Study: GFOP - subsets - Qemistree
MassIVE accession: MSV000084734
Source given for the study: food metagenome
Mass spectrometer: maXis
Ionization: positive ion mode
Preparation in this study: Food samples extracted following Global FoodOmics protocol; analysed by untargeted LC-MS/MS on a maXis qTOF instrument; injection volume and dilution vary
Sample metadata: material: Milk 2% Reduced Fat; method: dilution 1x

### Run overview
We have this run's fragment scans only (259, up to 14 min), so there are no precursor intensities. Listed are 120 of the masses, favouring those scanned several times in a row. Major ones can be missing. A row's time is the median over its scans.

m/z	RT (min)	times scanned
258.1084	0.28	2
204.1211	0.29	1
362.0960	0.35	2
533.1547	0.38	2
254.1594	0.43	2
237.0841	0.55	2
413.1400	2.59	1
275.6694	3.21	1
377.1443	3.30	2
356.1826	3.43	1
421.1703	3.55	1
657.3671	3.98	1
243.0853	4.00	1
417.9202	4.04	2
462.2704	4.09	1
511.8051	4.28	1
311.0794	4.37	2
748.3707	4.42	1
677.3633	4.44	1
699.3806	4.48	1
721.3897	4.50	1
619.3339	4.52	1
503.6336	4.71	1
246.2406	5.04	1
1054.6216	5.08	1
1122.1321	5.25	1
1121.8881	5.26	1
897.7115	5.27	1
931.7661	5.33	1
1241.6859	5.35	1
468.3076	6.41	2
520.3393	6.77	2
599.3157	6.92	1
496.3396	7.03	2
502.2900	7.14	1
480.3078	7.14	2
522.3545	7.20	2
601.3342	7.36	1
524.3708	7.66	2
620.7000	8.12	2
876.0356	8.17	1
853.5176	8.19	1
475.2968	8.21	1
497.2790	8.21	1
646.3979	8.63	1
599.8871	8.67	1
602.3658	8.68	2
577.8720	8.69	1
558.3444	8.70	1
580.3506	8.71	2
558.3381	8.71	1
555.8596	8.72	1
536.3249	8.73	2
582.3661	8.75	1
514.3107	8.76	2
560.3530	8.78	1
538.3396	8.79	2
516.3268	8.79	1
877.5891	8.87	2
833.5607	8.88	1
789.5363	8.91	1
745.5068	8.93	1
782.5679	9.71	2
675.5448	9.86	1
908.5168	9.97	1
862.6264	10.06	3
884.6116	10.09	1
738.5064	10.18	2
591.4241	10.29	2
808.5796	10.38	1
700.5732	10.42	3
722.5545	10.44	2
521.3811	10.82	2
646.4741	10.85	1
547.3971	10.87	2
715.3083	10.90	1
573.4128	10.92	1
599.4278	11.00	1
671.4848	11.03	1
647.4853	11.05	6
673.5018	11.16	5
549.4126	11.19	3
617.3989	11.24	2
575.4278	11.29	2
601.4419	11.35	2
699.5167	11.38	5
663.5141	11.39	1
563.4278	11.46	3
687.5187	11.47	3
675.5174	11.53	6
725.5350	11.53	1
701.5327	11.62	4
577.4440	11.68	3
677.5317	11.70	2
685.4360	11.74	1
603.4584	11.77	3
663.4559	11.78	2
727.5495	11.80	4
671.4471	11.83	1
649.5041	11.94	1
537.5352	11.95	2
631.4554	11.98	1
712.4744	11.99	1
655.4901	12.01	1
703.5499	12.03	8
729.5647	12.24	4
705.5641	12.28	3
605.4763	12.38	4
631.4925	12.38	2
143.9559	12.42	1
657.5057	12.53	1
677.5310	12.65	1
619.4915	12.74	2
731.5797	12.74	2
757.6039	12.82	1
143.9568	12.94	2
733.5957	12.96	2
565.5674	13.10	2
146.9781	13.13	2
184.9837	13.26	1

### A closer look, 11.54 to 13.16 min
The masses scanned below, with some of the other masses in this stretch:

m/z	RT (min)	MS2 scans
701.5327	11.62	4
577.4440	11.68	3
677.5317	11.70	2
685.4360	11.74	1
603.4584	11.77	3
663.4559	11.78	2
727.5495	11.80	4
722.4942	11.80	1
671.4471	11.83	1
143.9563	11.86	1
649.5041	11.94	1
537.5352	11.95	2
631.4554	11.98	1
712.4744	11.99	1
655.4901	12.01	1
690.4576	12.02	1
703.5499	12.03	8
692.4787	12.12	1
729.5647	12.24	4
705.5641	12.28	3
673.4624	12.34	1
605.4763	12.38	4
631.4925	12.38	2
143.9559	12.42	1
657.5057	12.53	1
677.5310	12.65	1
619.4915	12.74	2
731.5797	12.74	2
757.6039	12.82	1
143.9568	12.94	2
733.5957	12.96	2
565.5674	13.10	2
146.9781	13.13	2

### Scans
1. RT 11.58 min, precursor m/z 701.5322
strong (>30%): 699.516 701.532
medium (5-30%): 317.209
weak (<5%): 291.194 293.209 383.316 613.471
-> Tentative composition C41H74NaO7+. A better scan would help confirm this.

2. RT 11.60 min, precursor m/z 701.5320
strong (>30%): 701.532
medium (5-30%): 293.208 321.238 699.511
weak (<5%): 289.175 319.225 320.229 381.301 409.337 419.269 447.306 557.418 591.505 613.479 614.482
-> Tentative composition C41H74NaO7+. A better scan would help confirm this. (p = 0.80).
Assigned peaks: 409.337 C27H46NaO+; 419.269 C23H40NaO5+; 557.418 C33H58NaO5+; 591.505 C39H68NaO2+; 701.532 precursor

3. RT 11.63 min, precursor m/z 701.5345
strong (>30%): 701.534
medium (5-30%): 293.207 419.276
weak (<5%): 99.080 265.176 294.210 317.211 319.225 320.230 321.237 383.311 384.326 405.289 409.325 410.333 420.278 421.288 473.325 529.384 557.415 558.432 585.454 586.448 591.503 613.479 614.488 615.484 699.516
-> Tentative composition C41H74NaO7+.
Assigned peaks: 99.080 C6H11O+; 317.211 C20H29O3+; 405.289 C23H42NaO4+; 529.384 C31H54NaO5+; 557.415 C33H58NaO5+; 591.503 C39H68NaO2+; 701.534 precursor

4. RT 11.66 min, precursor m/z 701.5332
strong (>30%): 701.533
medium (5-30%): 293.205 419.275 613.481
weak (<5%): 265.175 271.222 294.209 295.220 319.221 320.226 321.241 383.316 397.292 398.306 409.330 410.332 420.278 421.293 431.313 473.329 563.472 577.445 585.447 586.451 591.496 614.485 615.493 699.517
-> Tentative composition C41H74NaO7+.
Assigned peaks: 271.222 C16H31O3+; 295.220 C16H32NaO3+; 321.241 C20H33O3+; 383.316 C23H43O4+; 409.330 C25H45O4+; 577.445 C35H61O6+; 585.447 C35H62NaO5+; 701.533 precursor

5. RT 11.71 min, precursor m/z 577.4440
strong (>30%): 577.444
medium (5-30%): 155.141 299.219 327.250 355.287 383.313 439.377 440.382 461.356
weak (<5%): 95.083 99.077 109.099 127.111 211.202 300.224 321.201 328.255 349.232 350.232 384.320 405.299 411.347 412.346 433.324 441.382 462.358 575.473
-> Tentative composition C33H62NaO6+.
Assigned peaks: 127.111 C8H15O+; 155.141 C10H19O+; 211.202 C14H27O+; 321.201 C17H30NaO4+; 349.232 C19H34NaO4+; 411.347 C25H47O4+; 433.324 C25H46NaO4+; 439.377 C27H51O4+; 461.356 C27H50NaO4+; 577.444 precursor

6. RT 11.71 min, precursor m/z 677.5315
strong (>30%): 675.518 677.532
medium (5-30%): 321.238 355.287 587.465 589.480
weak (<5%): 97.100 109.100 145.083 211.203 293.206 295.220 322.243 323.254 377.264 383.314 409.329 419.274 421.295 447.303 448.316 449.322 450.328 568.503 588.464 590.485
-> Tentative composition C39H74NaO7+.

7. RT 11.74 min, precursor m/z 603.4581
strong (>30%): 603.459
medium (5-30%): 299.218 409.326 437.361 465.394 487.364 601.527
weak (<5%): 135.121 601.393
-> Tentative composition C35H64NaO6+.
Assigned peaks: 437.361 C27H49O4+; 465.394 C29H53O4+; 603.459 precursor

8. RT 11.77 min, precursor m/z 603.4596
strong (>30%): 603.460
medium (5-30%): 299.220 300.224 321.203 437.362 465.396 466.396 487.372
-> Ion formula C35H64NaO6+; adduct and structure open. A better scan would help confirm this. (p = 0.96).
Assigned peaks: 299.220 C17H31O4+; 437.362 C27H49O4+; 487.372 C29H52NaO4+; 603.460 precursor

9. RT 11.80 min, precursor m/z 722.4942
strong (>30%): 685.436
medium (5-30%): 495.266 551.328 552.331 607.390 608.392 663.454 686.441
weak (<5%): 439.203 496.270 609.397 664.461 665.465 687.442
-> Candidate ion formulas, none certain: C37H73NO10P+ 0.13. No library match.

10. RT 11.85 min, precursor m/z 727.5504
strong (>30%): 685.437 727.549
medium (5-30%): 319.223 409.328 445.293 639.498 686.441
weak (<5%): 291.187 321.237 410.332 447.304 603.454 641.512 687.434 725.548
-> Tentative composition C43H76NaO7+.

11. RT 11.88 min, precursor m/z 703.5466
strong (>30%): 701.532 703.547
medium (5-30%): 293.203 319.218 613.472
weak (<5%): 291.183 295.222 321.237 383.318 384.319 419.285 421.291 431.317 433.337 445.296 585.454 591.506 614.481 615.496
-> Formula: undetermined. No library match.

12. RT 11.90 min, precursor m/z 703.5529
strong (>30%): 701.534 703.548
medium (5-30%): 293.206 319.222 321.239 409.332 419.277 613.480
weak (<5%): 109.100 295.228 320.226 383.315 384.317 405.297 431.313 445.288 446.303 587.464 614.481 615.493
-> Candidate ion formulas, none certain: C43H75O7+ 0.31. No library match.

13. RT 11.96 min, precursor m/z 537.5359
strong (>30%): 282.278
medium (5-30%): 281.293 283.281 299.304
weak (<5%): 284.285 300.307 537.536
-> Tentatively N-[2-(hexadecanoylamino)ethyl]hexadecanamide, CCCCCCCCCCCCCCCC(=O)NCCNC(=O)CCCCCCCCCCCCCCC or a related isomer (C34H68N2O2, [M+H]+). (p = 0.68).
Assigned peaks: 281.293 C18H37N2+; 282.278 C18H36NO+; 299.304 C18H39N2O+; 537.536 precursor

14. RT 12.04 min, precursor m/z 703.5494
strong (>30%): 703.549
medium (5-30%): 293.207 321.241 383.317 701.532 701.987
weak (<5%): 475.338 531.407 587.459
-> Tentative composition C41H76NaO7+.

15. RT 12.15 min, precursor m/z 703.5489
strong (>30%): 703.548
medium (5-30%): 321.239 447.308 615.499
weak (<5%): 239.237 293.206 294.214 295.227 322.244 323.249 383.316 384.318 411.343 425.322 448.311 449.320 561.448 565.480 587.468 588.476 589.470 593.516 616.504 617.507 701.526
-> Candidate ion formulas, none certain: C43H75O7+ 0.43. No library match.

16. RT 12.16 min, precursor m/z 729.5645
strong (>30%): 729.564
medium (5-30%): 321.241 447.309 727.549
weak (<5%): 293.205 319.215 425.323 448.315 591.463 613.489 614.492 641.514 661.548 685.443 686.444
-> Tentative composition C43H78NaO7+.
Assigned peaks: 321.241 C20H33O3+; 591.463 C36H63O6+; 729.564 precursor

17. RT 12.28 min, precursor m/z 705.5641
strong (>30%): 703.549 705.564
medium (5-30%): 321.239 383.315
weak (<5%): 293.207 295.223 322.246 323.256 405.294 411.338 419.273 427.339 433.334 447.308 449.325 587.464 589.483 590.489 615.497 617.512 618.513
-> Tentative composition C41H78NaO7+. A better scan would help confirm this.

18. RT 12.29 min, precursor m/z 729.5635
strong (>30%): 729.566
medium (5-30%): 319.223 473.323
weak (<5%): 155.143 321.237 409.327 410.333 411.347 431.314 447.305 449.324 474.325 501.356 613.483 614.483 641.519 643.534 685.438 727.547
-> By mass alone: 155.143 C10H19O+. Candidate ion formulas, none certain: C45H77O7+ 0.18. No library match.

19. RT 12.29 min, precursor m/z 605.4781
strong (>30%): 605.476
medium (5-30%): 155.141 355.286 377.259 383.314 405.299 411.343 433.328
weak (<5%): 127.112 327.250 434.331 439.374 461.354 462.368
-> Tentative composition C35H66NaO6+.
Assigned peaks: 127.112 C8H15O+; 155.141 C10H19O+; 377.259 C21H38NaO4+; 383.314 C23H43O4+; 433.328 C25H46NaO4+; 461.354 C27H50NaO4+; 605.476 precursor

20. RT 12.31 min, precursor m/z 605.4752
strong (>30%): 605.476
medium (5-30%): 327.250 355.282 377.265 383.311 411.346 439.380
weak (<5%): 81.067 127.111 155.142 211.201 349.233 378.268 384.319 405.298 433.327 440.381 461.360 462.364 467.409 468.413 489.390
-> Ion formula C35H66NaO6+; adduct and structure open. (p = 0.97). Likely class: Glycerolipids.
Assigned peaks: 127.111 C8H15O+; 155.142 C10H19O+; 211.201 C14H27O+; 349.233 C19H34NaO4+; 377.265 C21H38NaO4+; 411.346 C25H47O4+; 433.327 C25H46NaO4+; 461.360 C27H50NaO4+; 467.409 C29H55O4+; 489.390 C29H54NaO4+; 605.476 precursor

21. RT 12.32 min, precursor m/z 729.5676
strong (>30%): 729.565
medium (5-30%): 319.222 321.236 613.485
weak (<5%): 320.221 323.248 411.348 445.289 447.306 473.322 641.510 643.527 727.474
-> Tentative composition C43H78NaO7+.
Assigned peaks: 445.289 C25H42NaO5+; 473.322 C27H46NaO5+; 729.565 precursor

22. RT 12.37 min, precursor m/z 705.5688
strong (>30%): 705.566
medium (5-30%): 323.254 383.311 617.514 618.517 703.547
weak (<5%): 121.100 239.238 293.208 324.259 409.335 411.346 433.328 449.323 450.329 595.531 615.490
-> Candidate ion formulas, none certain: C43H77O7+ 0.30. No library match.

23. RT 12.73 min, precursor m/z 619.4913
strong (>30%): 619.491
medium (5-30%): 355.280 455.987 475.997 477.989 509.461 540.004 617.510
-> Ion formula C36H68NaO6+; adduct and structure open.

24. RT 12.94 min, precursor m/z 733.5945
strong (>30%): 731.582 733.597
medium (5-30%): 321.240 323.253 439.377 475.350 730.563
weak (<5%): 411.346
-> Candidate ion formulas, none certain: C45H81O7+ 0.56. If right, neutral C45H80O7, [M+H]+. Under C45H81O7+: fragments: 439.377 C27H51O4+, 411.346 C25H47O4+, 323.253 C20H35O3+, 321.240 C20H33O3+. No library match.

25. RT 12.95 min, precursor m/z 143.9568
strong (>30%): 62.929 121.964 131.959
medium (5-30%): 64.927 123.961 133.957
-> Reads as inorganic or metal-containing ion. (p = 0.80)

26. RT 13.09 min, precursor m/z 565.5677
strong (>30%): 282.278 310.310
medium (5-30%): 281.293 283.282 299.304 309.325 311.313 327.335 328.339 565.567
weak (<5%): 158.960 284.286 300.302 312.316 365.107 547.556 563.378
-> Tentatively N-[2-(hexadecanoylamino)ethyl]octadecanamide, CCCCCCCCCCCCCCCCCC(=O)NCCNC(=O)CCCCCCCCCCCCCCC or a related isomer (C36H72N2O2, [M+H]+). (p = 0.63).
Assigned peaks: 281.293 C18H37N2+; 282.278 C18H36NO+; 299.304 C18H39N2O+; 309.325 C20H41N2+; 310.310 C20H40NO+; 327.335 C20H43N2O+; 565.567 precursor

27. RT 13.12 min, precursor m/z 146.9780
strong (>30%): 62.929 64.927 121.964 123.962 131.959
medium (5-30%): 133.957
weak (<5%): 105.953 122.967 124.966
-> Reads as inorganic or metal-containing ion. (p = 0.80)

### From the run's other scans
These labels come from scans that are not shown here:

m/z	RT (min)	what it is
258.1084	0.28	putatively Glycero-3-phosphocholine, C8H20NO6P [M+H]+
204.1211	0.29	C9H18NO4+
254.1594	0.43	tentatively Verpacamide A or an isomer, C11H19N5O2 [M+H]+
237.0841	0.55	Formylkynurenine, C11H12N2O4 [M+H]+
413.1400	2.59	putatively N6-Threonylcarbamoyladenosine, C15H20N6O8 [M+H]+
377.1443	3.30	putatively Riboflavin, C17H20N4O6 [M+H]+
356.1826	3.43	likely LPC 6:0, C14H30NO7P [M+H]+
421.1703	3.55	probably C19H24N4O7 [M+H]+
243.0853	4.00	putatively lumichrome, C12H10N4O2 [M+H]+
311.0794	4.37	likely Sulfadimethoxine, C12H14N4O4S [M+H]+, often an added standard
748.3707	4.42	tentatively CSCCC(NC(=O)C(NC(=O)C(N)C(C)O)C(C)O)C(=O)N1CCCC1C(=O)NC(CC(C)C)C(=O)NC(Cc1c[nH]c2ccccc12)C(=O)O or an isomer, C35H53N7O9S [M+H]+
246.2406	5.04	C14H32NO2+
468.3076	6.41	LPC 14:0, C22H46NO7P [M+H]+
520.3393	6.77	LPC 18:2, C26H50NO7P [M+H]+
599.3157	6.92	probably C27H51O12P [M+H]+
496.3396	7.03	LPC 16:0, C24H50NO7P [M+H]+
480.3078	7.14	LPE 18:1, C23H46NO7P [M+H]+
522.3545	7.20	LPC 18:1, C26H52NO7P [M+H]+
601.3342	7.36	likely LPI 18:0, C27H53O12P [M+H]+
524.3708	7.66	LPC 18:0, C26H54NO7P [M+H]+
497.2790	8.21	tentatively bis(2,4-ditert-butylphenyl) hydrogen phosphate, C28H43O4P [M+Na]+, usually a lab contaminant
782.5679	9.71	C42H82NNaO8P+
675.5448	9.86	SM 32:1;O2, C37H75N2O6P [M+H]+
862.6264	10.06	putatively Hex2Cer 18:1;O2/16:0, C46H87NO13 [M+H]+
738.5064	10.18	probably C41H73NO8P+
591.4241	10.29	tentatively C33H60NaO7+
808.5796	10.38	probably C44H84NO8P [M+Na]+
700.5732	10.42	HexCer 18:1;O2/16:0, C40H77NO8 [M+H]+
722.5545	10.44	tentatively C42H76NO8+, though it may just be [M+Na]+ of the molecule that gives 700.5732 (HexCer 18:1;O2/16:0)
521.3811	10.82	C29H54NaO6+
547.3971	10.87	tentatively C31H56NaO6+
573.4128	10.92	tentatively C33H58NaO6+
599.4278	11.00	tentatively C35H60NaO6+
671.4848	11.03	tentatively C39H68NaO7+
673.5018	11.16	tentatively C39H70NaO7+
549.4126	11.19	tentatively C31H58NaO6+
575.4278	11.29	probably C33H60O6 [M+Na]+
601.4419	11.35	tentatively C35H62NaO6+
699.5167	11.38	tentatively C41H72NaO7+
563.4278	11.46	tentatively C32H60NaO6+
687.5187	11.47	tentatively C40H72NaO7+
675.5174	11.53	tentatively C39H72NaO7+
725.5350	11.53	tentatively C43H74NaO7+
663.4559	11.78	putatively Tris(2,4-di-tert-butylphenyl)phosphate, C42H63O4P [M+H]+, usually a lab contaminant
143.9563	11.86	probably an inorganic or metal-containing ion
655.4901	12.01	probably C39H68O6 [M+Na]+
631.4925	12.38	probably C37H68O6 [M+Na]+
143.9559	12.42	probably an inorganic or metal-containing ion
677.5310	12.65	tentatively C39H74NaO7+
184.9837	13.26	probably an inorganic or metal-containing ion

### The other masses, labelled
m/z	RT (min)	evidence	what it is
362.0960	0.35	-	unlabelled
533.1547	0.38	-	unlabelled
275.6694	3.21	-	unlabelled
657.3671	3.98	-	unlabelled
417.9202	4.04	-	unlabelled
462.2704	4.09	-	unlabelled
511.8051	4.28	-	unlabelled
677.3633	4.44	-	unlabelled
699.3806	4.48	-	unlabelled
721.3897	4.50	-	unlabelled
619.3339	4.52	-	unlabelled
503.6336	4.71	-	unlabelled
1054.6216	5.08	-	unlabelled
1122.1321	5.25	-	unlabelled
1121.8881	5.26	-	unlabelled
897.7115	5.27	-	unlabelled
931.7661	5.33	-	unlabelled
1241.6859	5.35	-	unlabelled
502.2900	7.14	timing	probably [M+Na]+ of the molecule that gives 480.3078 (LPE 18:1)
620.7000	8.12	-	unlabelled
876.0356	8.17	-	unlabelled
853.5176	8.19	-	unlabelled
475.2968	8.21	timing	probably [M+H]+ of the molecule that gives 497.2790 (C28H43O4P), usually a lab contaminant
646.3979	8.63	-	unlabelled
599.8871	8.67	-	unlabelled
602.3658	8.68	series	likely a PEG-type polymer or detergent, one of a series with steps of C2H4O
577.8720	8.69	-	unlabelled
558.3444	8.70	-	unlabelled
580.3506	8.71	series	likely a PEG-type polymer or detergent, one of a series with steps of C2H4O
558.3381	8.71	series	likely a PEG-type polymer or detergent, one of a series with steps of C2H4O
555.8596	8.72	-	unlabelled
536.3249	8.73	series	likely a PEG-type polymer or detergent, one of a series with steps of C2H4O
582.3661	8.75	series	likely a PEG-type polymer or detergent, one of a series with steps of C2H4O
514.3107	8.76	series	likely a PEG-type polymer or detergent, one of a series with steps of C2H4O
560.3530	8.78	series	likely a PEG-type polymer or detergent, one of a series with steps of C2H4O
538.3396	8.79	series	likely a PEG-type polymer or detergent, one of a series with steps of C2H4O
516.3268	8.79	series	likely a PEG-type polymer or detergent, one of a series with steps of C2H4O
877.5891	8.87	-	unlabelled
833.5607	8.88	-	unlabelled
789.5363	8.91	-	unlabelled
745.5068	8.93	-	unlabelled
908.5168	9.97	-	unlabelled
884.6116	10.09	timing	probably [M+Na]+ of the molecule that gives 862.6264 (putatively Hex2Cer 18:1;O2/16:0)
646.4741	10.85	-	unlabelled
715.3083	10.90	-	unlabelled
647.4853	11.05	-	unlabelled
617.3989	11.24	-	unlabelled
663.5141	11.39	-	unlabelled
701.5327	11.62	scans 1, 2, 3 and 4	tentatively C41H74NaO7+
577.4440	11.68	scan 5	tentatively C33H62NaO6+
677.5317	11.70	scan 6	tentatively C39H74NaO7+
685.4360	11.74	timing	probably [M+Na]+ of the molecule that gives 663.4559 (putatively Tris(2,4-di-tert-butylphenyl)phosphate), usually a lab contaminant
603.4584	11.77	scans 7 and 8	tentatively C35H64NaO6+
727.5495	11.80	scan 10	tentatively C43H76NaO7+
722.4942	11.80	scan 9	unlabelled
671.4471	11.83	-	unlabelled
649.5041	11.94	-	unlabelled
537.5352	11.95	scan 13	tentatively N-[2-(hexadecanoylamino)ethyl]hexadecanamide or an isomer, C34H68N2O2 [M+H]+, usually a lab contaminant
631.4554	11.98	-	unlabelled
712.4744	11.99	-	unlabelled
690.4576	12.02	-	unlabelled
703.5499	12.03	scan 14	tentatively C41H76NaO7+
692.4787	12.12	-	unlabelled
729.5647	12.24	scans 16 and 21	tentatively C43H78NaO7+
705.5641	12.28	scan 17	tentatively C41H78NaO7+
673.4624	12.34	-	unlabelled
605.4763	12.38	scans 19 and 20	tentatively C35H66NaO6+
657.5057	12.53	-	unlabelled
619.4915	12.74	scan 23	probably C36H68NaO6+
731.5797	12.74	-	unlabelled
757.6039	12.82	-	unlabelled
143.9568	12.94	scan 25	probably an inorganic or metal-containing ion
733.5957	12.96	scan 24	unlabelled
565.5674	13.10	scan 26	tentatively N-[2-(hexadecanoylamino)ethyl]octadecanamide or an isomer, C36H72N2O2 [M+H]+, usually a lab contaminant
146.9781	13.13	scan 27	probably an inorganic or metal-containing ion

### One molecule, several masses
- At 7.14 min, 2 masses probably come from one molecule, LPE 18:1 (C23H46NO7P): 480.3078 [M+H]+ and 502.2900 [M+Na]+.
- At 8.21 min, 2 masses probably come from one molecule, tentatively bis(2,4-ditert-butylphenyl) hydrogen phosphate (C28H43O4P), usually a lab contaminant: 497.2790 [M+Na]+ and 475.2968 [M+H]+.
- At 10.06 min, 2 masses probably come from one molecule, putatively Hex2Cer 18:1;O2/16:0 (C46H87NO13): 862.6264 [M+H]+ and 884.6116 [M+Na]+.
- At 11.78 min, 2 masses probably come from one molecule, putatively Tris(2,4-di-tert-butylphenyl)phosphate (C42H63O4P), usually a lab contaminant: 663.4559 [M+H]+ and 685.4360 [M+Na]+.